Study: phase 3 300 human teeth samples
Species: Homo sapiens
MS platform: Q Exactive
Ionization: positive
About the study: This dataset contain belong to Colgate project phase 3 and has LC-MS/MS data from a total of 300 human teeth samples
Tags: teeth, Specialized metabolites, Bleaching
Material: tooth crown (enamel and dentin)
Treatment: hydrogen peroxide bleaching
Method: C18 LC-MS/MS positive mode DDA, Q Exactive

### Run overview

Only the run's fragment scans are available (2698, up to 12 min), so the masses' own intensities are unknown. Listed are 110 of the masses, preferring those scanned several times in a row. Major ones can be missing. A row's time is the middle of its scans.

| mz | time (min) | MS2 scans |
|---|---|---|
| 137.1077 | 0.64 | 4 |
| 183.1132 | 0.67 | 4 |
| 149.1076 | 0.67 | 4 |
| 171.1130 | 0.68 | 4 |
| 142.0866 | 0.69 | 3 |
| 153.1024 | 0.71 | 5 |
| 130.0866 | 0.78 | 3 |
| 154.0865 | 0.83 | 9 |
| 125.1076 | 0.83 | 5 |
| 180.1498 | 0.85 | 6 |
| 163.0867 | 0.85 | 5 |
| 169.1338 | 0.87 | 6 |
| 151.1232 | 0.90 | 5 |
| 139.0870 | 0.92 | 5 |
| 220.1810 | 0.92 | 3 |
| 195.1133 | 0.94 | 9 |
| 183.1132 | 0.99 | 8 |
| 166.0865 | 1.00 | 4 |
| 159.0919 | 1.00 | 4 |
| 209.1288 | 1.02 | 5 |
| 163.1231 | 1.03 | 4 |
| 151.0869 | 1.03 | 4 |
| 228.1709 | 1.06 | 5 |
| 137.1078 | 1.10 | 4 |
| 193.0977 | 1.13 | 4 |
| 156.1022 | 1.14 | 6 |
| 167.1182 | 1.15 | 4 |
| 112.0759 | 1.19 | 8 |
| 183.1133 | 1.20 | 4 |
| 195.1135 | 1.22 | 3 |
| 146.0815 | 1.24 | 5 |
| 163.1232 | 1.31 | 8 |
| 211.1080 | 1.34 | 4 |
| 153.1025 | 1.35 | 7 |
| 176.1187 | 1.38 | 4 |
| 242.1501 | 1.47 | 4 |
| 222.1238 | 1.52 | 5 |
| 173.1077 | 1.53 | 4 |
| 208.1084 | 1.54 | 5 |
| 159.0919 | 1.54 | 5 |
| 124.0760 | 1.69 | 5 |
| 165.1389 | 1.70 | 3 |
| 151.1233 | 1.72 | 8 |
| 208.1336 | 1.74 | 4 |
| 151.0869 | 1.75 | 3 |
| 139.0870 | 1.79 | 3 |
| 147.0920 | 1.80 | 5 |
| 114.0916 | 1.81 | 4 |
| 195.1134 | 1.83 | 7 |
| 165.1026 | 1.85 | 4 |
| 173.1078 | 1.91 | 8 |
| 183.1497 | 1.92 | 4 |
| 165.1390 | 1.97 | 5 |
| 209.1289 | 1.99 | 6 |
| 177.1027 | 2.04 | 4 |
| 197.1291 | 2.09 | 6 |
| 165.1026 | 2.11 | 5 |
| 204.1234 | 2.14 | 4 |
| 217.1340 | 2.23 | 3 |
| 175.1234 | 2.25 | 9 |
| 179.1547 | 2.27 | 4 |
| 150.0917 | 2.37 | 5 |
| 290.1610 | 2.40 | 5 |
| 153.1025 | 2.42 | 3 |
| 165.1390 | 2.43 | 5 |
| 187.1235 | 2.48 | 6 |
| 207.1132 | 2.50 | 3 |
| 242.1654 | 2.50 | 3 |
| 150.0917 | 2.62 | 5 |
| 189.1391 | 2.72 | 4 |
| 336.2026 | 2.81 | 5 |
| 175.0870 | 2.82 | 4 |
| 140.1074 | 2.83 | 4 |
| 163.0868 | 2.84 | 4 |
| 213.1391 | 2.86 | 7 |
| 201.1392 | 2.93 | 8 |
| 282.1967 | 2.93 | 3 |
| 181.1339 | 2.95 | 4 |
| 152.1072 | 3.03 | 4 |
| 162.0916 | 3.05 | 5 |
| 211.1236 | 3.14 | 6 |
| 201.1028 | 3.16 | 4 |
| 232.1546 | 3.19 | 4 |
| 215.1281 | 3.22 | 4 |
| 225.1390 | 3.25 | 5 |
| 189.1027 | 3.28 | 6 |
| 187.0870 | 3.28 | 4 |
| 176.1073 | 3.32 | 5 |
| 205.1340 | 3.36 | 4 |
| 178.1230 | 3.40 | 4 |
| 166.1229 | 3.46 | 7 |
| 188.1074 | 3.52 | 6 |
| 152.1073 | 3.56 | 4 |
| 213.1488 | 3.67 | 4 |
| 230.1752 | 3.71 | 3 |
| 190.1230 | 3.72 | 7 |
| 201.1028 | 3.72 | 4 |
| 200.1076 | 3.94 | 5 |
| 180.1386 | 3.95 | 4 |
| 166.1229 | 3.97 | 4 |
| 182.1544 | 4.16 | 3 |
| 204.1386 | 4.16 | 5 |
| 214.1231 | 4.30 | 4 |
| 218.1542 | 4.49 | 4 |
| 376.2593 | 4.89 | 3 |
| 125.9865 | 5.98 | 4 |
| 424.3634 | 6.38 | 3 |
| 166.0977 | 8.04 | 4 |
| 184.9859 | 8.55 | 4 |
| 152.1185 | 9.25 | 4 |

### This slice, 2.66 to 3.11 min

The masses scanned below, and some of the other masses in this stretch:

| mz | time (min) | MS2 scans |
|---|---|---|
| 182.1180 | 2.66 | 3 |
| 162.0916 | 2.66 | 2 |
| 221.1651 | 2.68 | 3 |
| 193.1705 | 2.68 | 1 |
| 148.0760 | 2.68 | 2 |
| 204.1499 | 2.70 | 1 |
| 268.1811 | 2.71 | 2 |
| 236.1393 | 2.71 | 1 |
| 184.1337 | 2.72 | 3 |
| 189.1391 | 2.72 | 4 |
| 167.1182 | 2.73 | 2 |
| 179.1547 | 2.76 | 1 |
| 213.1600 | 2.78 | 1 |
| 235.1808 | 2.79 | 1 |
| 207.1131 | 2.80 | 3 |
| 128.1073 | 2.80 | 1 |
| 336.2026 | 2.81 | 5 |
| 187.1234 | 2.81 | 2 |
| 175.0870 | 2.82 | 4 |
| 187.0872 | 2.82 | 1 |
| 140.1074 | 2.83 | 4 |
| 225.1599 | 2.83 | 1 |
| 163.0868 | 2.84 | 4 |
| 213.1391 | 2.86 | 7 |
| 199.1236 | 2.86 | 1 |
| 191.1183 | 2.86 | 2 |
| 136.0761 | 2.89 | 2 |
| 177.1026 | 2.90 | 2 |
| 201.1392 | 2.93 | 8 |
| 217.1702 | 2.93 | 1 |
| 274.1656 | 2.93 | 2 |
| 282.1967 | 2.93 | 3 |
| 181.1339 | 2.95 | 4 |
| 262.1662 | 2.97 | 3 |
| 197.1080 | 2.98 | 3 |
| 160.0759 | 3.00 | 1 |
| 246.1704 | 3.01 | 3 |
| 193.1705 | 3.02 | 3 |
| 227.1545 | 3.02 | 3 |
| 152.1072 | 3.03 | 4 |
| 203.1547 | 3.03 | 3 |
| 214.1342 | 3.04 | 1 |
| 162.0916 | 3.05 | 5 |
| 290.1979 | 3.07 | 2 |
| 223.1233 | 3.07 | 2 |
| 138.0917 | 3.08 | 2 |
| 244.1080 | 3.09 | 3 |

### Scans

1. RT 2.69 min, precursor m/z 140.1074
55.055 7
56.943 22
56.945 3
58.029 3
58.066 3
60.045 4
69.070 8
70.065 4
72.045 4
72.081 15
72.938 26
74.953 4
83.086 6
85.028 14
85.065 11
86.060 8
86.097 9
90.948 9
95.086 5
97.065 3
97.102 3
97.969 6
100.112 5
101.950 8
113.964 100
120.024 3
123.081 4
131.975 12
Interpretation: Ion formula probably C8H14NO+. Some main peaks are unassigned, so the spectrum may be mixed.

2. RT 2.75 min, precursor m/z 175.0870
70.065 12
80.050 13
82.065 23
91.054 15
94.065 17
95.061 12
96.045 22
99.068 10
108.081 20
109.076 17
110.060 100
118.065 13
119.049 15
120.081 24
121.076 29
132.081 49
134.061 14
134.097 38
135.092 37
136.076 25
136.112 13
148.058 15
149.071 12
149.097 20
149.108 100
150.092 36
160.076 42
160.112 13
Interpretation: Ion formula probably C10H11N2O+. (p = 0.52).
Peak assignments: 70.065 C4H8N+ (loss of C6H3NO) | 80.050 C5H6N+ (loss of C5H5NO) | 82.065 C5H8N+ (loss of C5H3NO) | 91.054 C7H7+ (loss of C3H4N2O) | 94.065 C6H8N+ (loss of C4H3NO) | 95.061 C5H7N2+ (loss of C5H4O) | 96.045 C5H6NO+ (loss of C5H5N) | 108.081 C7H10N+ (loss of C3HNO) | 109.076 C6H9N2+ (loss of C4H2O) | 110.060 C6H8NO+ (loss of C4H3N) | 118.065 C8H8N+ (loss of C2H3NO) | 119.049 C8H7O+ (loss of C2H4N2) | 120.081 C8H10N+ (loss of C2HNO) | 121.076 C7H9N2+ (loss of C3H2O) | 132.081 C9H10N+ (loss of HNCO) | 134.061 C8H8NO+ (loss of C2H3N) | 136.076 C8H10NO+ (loss of C2HN) | 149.071 C8H9N2O+ (loss of C2H2)

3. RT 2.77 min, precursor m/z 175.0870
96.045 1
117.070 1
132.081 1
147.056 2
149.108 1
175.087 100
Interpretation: The ion is C10H11N2O+. (p = 0.95).
Possible structures for C10H10N2O [M+H]+ (probability): 2,3-dihydro-1H-pyrazolo[1,2-a]indazol-5-one, O=c1c2ccccc2n2n1CCC2 0.15 | 1,3-diazatricyclo[6.3.1.04,12]dodeca-4,6,8(12)-trien-2-one, O=c1[nH]c2cccc3c2n1CCC3 0.07 | not listed 0.78
Peak assignments: 96.045 C5H6NO+ (loss of C5H5N) | 117.070 C9H9+ (loss of CH2N2O) | 132.081 C9H10N+ (loss of HNCO) | 147.056 C8H7N2O+ (loss of C2H4) | 175.087 precursor

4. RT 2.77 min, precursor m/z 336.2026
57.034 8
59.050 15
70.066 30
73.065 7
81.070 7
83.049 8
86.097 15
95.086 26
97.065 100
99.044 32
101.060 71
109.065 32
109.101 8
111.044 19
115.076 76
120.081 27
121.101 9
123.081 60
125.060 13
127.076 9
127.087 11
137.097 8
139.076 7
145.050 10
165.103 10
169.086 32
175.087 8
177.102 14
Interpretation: The ion is C15H30NO7+. (p = 0.91).
Peak assignments: 57.034 C3H5O+ | 59.050 C3H7O+ | 73.065 C4H9O+ | 81.070 C6H9+ | 83.049 C5H7O+ | 95.086 C7H11+ | 97.065 C6H9O+ | 99.044 C5H7O2+ | 101.060 C5H9O2+ | 109.065 C7H9O+ | 109.101 C8H13+ | 111.044 C6H7O2+ | 115.076 C6H11O2+ | 121.101 C9H13+ | 123.081 C8H11O+ | 125.060 C7H9O2+ | 127.076 C7H11O2+ | 137.097 C9H13O+ | 139.076 C8H11O2+ | 145.050 C6H9O4+ (loss of C9H21NO3) | 169.086 C9H13O3+

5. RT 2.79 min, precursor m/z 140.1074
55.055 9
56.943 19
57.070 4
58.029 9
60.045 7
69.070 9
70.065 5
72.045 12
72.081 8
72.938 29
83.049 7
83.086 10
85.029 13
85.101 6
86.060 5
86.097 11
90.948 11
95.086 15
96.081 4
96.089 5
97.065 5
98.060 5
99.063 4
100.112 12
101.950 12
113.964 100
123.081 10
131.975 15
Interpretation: Ion formula probably C8H14NO+. Some main peaks are unassigned, so the spectrum may be mixed.

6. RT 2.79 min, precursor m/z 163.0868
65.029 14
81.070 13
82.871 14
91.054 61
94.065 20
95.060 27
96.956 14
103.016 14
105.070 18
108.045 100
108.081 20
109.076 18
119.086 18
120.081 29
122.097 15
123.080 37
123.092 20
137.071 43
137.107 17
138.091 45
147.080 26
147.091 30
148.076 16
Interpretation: The ion is C9H11N2O+. (p = 0.98).
Peak assignments: 81.070 C6H9+ (loss of C3H2N2O) | 91.054 C7H7+ (loss of C2H4N2O) | 94.065 C6H8N+ (loss of C3H3NO) | 95.060 C5H7N2+ (loss of C4H4O) | 105.070 C8H9+ (loss of CH2N2O) | 108.045 C6H6NO+ (loss of C3H5N) | 108.081 C7H10N+ (loss of C2HNO) | 109.076 C6H9N2+ (loss of C3H2O) | 120.081 C8H10N+ (loss of HNCO) | 123.080 C8H11O+ (loss of CN2) | 137.071 C7H9N2O+ (loss of C2H2)

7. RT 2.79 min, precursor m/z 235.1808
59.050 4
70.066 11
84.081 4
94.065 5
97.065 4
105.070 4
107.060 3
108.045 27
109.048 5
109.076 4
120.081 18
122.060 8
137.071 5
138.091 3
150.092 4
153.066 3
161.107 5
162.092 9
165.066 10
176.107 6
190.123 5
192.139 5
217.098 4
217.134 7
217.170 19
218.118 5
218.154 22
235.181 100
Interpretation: Ion C14H23N2O+, likely [M+H]+ of C14H22N2O; structure open. (p = 0.71).
Peak assignments: 59.050 C3H7O+ (loss of C11H16N2) | 70.066 C4H8N+ (loss of C10H15NO) | 84.081 C5H10N+ (loss of C9H13NO) | 94.065 C6H8N+ (loss of C8H15NO) | 97.065 C6H9O+ (loss of C8H14N2) | 105.070 C8H9+ (loss of C6H14N2O) | 107.060 C6H7N2+ (loss of C8H16O) | 108.045 C6H6NO+ (loss of C8H17N) | 109.076 C6H9N2+ (loss of C8H14O) | 120.081 C8H10N+ (loss of C6H13NO) | 122.060 C7H8NO+ (loss of C7H15N) | 137.071 C7H9N2O+ (loss of C7H14) | 138.091 C8H12NO+ (loss of C6H11N) | 150.092 C9H12NO+ (loss of C5H11N) | 161.107 C10H13N2+ (loss of C4H10O) | 162.092 C10H12NO+ (loss of C4H11N) | 176.107 C11H14NO+ (loss of C3H9N) | 190.123 C12H16NO+ (loss of C2H7N) | 192.139 C12H18NO+ (loss of C2H5N) | 217.170 C14H21N2+ (loss of H2O) | 218.154 C14H20NO+ (loss of NH3) | 235.181 precursor

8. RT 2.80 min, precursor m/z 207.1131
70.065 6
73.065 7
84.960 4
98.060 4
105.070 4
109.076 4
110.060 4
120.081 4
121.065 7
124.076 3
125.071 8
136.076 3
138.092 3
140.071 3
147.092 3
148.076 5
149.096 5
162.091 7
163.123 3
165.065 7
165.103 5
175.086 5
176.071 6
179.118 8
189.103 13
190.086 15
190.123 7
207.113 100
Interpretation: The ion is C11H15N2O2+. (p = 0.99).
Peak assignments: 70.065 C4H8N+ (loss of C7H7NO2) | 73.065 C4H9O+ (loss of C7H6N2O) | 98.060 C5H8NO+ (loss of C6H7NO) | 105.070 C8H9+ (loss of C3H6N2O2) | 109.076 C6H9N2+ (loss of C5H6O2) | 110.060 C6H8NO+ (loss of C5H7NO) | 120.081 C8H10N+ (loss of C3H5NO2) | 121.065 C8H9O+ (loss of C3H6N2O) | 124.076 C7H10NO+ (loss of C4H5NO) | 125.071 C6H9N2O+ (loss of C5H6O) | 136.076 C8H10NO+ (loss of C3H5NO) | 138.092 C8H12NO+ (loss of C3H3NO) | 140.071 C7H10NO2+ (loss of C4H5N) | 147.092 C9H11N2+ (loss of C2H4O2) | 148.076 C9H10NO+ (loss of C2H5NO) | 149.096 C10H13O+ (loss of CH2N2O) | 162.091 C10H12NO+ (loss of CH3NO) | 163.123 C10H15N2+ (loss of CO2) | 165.065 C8H9N2O2+ (loss of C3H6) | 165.103 C9H13N2O+ (loss of C2H2O) | 176.071 C10H10NO2+ (loss of CH5N) | 179.118 C10H15N2O+ (loss of CO) | 189.103 C11H13N2O+ (loss of H2O) | 190.086 C11H12NO2+ (loss of NH3) | 207.113 precursor

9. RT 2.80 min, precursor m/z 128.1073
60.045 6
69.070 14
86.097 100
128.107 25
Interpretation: The ion is C7H14NO+. (p = 0.99).
Possible structures for C7H13NO [M+H]+ (probability): N-pent-4-enylacetamide, C=CCCCNC(C)=O 0.30 | N-[(E)-pent-2-en-2-yl]acetamide, CCC=C(C)NC(C)=O 0.03 | not listed 0.67
Peak assignments: 60.045 C2H6NO+ (loss of C5H8) | 69.070 C5H9+ (loss of C2H5NO) | 86.097 C5H12N+ (loss of C2H2O) | 128.107 precursor

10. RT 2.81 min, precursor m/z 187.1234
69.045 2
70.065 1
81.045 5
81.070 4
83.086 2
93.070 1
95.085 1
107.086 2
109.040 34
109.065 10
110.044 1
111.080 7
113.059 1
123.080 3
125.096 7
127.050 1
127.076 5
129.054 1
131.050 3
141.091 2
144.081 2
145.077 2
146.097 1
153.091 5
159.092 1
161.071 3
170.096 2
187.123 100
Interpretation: The ion is C12H15N2+. A better scan would help confirm this.

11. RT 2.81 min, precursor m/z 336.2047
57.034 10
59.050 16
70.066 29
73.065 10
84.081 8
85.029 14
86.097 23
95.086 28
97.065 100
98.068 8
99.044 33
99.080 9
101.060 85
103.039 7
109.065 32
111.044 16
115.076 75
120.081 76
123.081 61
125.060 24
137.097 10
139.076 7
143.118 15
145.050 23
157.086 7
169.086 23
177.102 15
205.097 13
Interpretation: By mass alone: 157.086 C8H13O3+, 143.118 C7H15N2O+, 137.097 C9H13O+, 125.060 C7H9O2+, 123.081 C8H11O+, 120.081 C8H10N+, 115.076 C6H11O2+, 111.044 C6H7O2+, 109.065 C7H9O+, 103.039 C4H7O3+, 101.060 C5H9O2+, 99.080 C6H11O+, 99.044 C5H7O2+, 97.065 C6H9O+, 95.086 C7H11+, 86.097 C5H12N+, 85.029 C4H5O2+, 84.081 C5H10N+, 73.065 C4H9O+, 70.066 C4H8N+, 59.050 C3H7O+, 57.034 C3H5O+. Possible markers: 120.081 (phenylalanine immonium), 86.097 (leucine or isoleucine immonium), 70.066 (proline immonium). Formula: undetermined. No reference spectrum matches.

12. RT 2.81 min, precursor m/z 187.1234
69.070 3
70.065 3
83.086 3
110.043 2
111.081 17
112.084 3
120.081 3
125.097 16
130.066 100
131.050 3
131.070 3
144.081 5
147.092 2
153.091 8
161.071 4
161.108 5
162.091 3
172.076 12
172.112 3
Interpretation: The ion is C12H15N2+. (p = 0.92). Likely class: Indoles and derivatives.
Possible structures for C12H14N2 [M+H]+ (probability): Azepindole, c1ccc2c(c1)cc1n2CCCNC1 0.13 | not listed 0.87
Peak assignments: 130.066 C9H8N+ (loss of C3H7N) | 144.081 C10H10N+ (loss of C2H5N) | 161.108 C10H13N2+ (loss of C2H2)

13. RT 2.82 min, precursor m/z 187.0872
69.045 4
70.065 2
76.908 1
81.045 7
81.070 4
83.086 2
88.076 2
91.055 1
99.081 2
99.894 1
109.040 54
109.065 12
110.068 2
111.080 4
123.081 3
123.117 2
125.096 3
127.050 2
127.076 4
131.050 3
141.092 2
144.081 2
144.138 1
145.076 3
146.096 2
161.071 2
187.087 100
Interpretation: Ion C11H11N2O+, likely [M+H]+ of C11H10N2O; structure open. (p = 0.76).
Peak assignments: 69.045 C3H5N2+ (loss of C8H6O) | 81.045 C4H5N2+ (loss of C7H6O) | 109.040 C5H5N2O+ (loss of C6H6) | 109.065 C7H9O+ (loss of C4H2N2) | 131.050 C9H7O+ (loss of C2H4N2) | 145.076 C9H9N2+ (loss of C2H2O) | 187.087 precursor

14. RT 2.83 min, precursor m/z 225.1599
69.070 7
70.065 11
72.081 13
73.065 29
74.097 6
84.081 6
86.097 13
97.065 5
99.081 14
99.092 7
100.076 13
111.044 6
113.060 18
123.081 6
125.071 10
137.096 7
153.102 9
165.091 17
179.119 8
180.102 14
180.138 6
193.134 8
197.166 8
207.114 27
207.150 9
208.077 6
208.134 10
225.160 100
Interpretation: Ion C12H21N2O2+, likely [M+H]+ of C12H20N2O2; structure open. (p = 0.85).
Peak assignments: 69.070 C5H9+ (loss of C7H12N2O2) | 70.065 C4H8N+ (loss of C8H13NO2) | 72.081 C4H10N+ (loss of C8H11NO2) | 73.065 C4H9O+ (loss of C8H12N2O) | 74.097 C4H12N+ (loss of C8H9NO2) | 84.081 C5H10N+ (loss of C7H11NO2) | 86.097 C5H12N+ (loss of C7H9NO2) | 97.065 C6H9O+ (loss of C6H12N2O) | 99.081 C6H11O+ (loss of C6H10N2O) | 99.092 C5H11N2+ (loss of C7H10O2) | 100.076 C5H10NO+ (loss of C7H11NO) | 111.044 C6H7O2+ (loss of C6H14N2) | 113.060 C6H9O2+ (loss of C6H12N2) | 123.081 C8H11O+ (loss of C4H10N2O) | 125.071 C6H9N2O+ (loss of C6H12O) | 137.096 C9H13O+ (loss of C3H8N2O) | 153.102 C8H13N2O+ (loss of C4H8O) | 165.091 C10H13O2+ (loss of C2H8N2) | 179.119 C10H15N2O+ (loss of C2H6O) | 180.102 C10H14NO2+ (loss of C2H7N) | 180.138 C11H18NO+ (loss of CH3NO) | 193.134 C11H17N2O+ (loss of CH4O) | 197.166 C11H21N2O+ (loss of CO) | 207.150 C12H19N2O+ (loss of H2O) | 208.134 C12H18NO2+ (loss of NH3) | 225.160 precursor

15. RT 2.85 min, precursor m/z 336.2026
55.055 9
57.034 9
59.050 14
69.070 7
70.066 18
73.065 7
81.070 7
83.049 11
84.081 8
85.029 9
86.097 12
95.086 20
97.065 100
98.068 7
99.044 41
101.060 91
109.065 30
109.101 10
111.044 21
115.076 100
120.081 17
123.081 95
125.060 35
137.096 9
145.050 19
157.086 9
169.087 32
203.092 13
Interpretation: Ion C15H30NO7+, likely [M+NH4]+ of C15H26O7; structure open. (p = 0.88).
Peak assignments: 55.055 C4H7+ | 57.034 C3H5O+ | 59.050 C3H7O+ | 69.070 C5H9+ | 73.065 C4H9O+ | 81.070 C6H9+ | 83.049 C5H7O+ | 85.029 C4H5O2+ | 95.086 C7H11+ | 97.065 C6H9O+ | 99.044 C5H7O2+ | 101.060 C5H9O2+ | 109.065 C7H9O+ | 109.101 C8H13+ | 111.044 C6H7O2+ | 115.076 C6H11O2+ | 123.081 C8H11O+ | 125.060 C7H9O2+ | 137.096 C9H13O+ | 145.050 C6H9O4+ (loss of C9H21NO3) | 157.086 C8H13O3+ (loss of C7H17NO4) | 169.087 C9H13O3+ | 203.092 C9H15O5+ (loss of C6H15NO2)

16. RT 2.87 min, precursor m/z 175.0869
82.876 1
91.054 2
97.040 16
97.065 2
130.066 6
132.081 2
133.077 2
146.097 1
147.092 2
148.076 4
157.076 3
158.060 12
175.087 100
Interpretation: The ion is C10H11N2O+. (p = 1.00).
Peak assignments: 91.054 C7H7+ (loss of C3H4N2O) | 97.040 C4H5N2O+ (loss of C6H6) | 97.065 C6H9O+ (loss of C4H2N2) | 130.066 C9H8N+ (loss of CH3NO) | 132.081 C9H10N+ (loss of HNCO) | 133.077 C8H9N2+ (loss of C2H2O) | 147.092 C9H11N2+ (loss of CO) | 148.076 C9H10NO+ (loss of HCN) | 157.076 C10H9N2+ (loss of H2O) | 158.060 C10H8NO+ (loss of NH3) | 175.087 precursor

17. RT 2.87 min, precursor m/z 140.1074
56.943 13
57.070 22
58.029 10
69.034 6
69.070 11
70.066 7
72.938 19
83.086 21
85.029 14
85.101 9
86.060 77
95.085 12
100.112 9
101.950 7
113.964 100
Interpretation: Ion formula probably C8H14NO+. (p = 0.66).
Peak assignments: 57.070 C4H9+ (loss of C4H5NO) | 58.029 C2H4NO+ (loss of C6H10) | 69.034 C4H5O+ (loss of C4H9N) | 69.070 C5H9+ (loss of C3H5NO) | 70.066 C4H8N+ (loss of C4H6O) | 83.086 C6H11+ (loss of C2H3NO) | 85.101 C6H13+ (loss of C2HNO) | 86.060 C4H8NO+ (loss of C4H6) | 95.085 C7H11+ (loss of CH3NO)

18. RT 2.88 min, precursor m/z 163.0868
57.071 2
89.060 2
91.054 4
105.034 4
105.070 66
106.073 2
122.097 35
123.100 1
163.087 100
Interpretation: The ion is C9H11N2O+. (p = 0.99).
Peak assignments: 91.054 C7H7+ (loss of C2H4N2O) | 105.034 C7H5O+ (loss of C2H6N2) | 105.070 C8H9+ (loss of CH2N2O) | 163.087 precursor

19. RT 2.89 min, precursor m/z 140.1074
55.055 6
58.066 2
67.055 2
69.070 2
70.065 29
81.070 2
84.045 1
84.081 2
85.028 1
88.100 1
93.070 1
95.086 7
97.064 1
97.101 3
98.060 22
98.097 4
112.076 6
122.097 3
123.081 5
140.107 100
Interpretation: The ion is C8H14NO+. (p = 1.00).
Peak assignments: 55.055 C4H7+ (loss of C4H7NO) | 58.066 C3H8N+ (loss of C5H6O) | 67.055 C5H7+ (loss of C3H7NO) | 69.070 C5H9+ (loss of C3H5NO) | 70.065 C4H8N+ (loss of C4H6O) | 81.070 C6H9+ (loss of C2H5NO) | 84.045 C4H6NO+ (loss of C4H8) | 84.081 C5H10N+ (loss of C3H4O) | 93.070 C7H9+ (loss of CH5NO) | 95.086 C7H11+ (loss of CH3NO) | 97.064 C6H9O+ (loss of C2H5N) | 97.101 C7H13+ (loss of HNCO) | 98.060 C5H8NO+ (loss of C3H6) | 98.097 C6H12N+ (loss of C2H2O) | 112.076 C6H10NO+ (loss of C2H4) | 122.097 C8H12N+ (loss of H2O) | 123.081 C8H11O+ (loss of NH3) | 140.107 precursor

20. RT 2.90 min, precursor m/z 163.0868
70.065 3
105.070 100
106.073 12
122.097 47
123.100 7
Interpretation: The ion is C9H11N2O+. (p = 0.99).
Peak assignments: 105.070 C8H9+ (loss of CH2N2O)

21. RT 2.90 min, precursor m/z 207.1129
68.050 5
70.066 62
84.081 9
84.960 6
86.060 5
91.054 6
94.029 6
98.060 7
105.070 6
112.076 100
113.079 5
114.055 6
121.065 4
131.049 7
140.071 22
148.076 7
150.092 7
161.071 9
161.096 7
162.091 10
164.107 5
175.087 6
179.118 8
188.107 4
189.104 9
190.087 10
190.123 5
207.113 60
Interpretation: Ion C11H15N2O2+, likely [M+H]+ of C11H14N2O2; structure open. (p = 0.95).
Peak assignments: 68.050 C4H6N+ (loss of C7H9NO2) | 70.066 C4H8N+ (loss of C7H7NO2) | 84.081 C5H10N+ (loss of C6H5NO2) | 86.060 C4H8NO+ (loss of C7H7NO) | 91.054 C7H7+ (loss of C4H8N2O2) | 94.029 C5H4NO+ (loss of C6H11NO) | 98.060 C5H8NO+ (loss of C6H7NO) | 105.070 C8H9+ (loss of C3H6N2O2) | 112.076 C6H10NO+ (loss of C5H5NO) | 114.055 C5H8NO2+ (loss of C6H7N) | 131.049 C9H7O+ (loss of C2H8N2O) | 140.071 C7H10NO2+ (loss of C4H5N) | 148.076 C9H10NO+ (loss of C2H5NO) | 150.092 C9H12NO+ (loss of C2H3NO) | 161.071 C9H9N2O+ (loss of C2H6O) | 162.091 C10H12NO+ (loss of CH3NO) | 164.107 C10H14NO+ (loss of HNCO) | 175.087 C10H11N2O+ (loss of CH4O) | 179.118 C10H15N2O+ (loss of CO) | 190.087 C11H12NO2+ (loss of NH3) | 207.113 precursor

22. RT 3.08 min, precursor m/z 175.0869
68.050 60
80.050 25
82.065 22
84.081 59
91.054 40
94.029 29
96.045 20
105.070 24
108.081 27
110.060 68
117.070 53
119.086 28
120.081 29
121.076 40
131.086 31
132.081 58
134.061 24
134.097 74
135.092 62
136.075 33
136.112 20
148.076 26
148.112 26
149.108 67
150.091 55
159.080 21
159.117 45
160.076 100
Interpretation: Ion formula probably C10H11N2O+. (p = 0.86).
Peak assignments: 68.050 C4H6N+ (loss of C6H5NO) | 80.050 C5H6N+ (loss of C5H5NO) | 82.065 C5H8N+ (loss of C5H3NO) | 91.054 C7H7+ (loss of C3H4N2O) | 94.029 C5H4NO+ (loss of C5H7N) | 96.045 C5H6NO+ (loss of C5H5N) | 105.070 C8H9+ (loss of C2H2N2O) | 108.081 C7H10N+ (loss of C3HNO) | 110.060 C6H8NO+ (loss of C4H3N) | 117.070 C9H9+ (loss of CH2N2O) | 119.086 C9H11+ (loss of CN2O) | 120.081 C8H10N+ (loss of C2HNO) | 121.076 C7H9N2+ (loss of C3H2O) | 132.081 C9H10N+ (loss of HNCO) | 134.061 C8H8NO+ (loss of C2H3N) | 136.075 C8H10NO+ (loss of C2HN) | 148.076 C9H10NO+ (loss of HCN)

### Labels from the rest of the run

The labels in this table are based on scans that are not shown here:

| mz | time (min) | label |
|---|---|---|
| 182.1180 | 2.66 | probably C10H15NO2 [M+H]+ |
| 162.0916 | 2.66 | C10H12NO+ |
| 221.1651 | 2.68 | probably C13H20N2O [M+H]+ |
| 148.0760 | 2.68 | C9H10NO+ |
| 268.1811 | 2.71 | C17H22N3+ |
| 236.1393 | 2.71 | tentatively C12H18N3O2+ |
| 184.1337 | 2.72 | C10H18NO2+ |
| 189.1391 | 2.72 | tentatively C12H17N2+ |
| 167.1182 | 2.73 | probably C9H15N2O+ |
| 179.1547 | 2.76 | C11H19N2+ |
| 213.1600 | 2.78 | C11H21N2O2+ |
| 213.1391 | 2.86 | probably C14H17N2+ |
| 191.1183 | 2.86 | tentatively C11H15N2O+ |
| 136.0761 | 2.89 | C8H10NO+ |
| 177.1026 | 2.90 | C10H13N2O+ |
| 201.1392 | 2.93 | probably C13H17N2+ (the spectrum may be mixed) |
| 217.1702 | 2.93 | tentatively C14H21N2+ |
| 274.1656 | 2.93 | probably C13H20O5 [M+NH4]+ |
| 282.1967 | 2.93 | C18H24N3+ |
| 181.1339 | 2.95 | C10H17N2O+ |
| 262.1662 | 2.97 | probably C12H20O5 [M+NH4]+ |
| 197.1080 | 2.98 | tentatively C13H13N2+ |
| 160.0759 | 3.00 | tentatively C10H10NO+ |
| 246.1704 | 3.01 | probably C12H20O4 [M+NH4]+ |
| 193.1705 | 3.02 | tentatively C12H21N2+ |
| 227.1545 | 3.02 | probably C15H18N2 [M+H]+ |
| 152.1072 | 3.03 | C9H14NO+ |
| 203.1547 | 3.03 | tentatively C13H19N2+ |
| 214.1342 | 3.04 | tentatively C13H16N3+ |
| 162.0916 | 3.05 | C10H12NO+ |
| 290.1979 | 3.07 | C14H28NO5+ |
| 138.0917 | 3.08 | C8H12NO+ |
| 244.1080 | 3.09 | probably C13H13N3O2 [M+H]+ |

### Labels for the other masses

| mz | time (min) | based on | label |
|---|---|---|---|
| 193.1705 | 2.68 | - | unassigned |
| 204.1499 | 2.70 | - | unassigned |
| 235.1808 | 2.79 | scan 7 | probably C14H22N2O [M+H]+ |
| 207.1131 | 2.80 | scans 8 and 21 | probably C11H14N2O2 [M+H]+ |
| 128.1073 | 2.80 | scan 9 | C7H14NO+ |
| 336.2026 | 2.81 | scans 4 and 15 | probably C15H26O7 [M+NH4]+ |
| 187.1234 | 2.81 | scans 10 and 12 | probably C12H15N2+ |
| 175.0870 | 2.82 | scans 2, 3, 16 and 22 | tentatively C10H11N2O+ |
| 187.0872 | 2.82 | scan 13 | probably C11H10N2O [M+H]+ |
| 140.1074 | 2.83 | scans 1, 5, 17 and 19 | tentatively C8H14NO+ (the spectrum may be mixed) |
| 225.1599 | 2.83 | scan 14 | probably C12H20N2O2 [M+H]+ |
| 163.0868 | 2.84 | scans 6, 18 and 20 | C9H11N2O+ |
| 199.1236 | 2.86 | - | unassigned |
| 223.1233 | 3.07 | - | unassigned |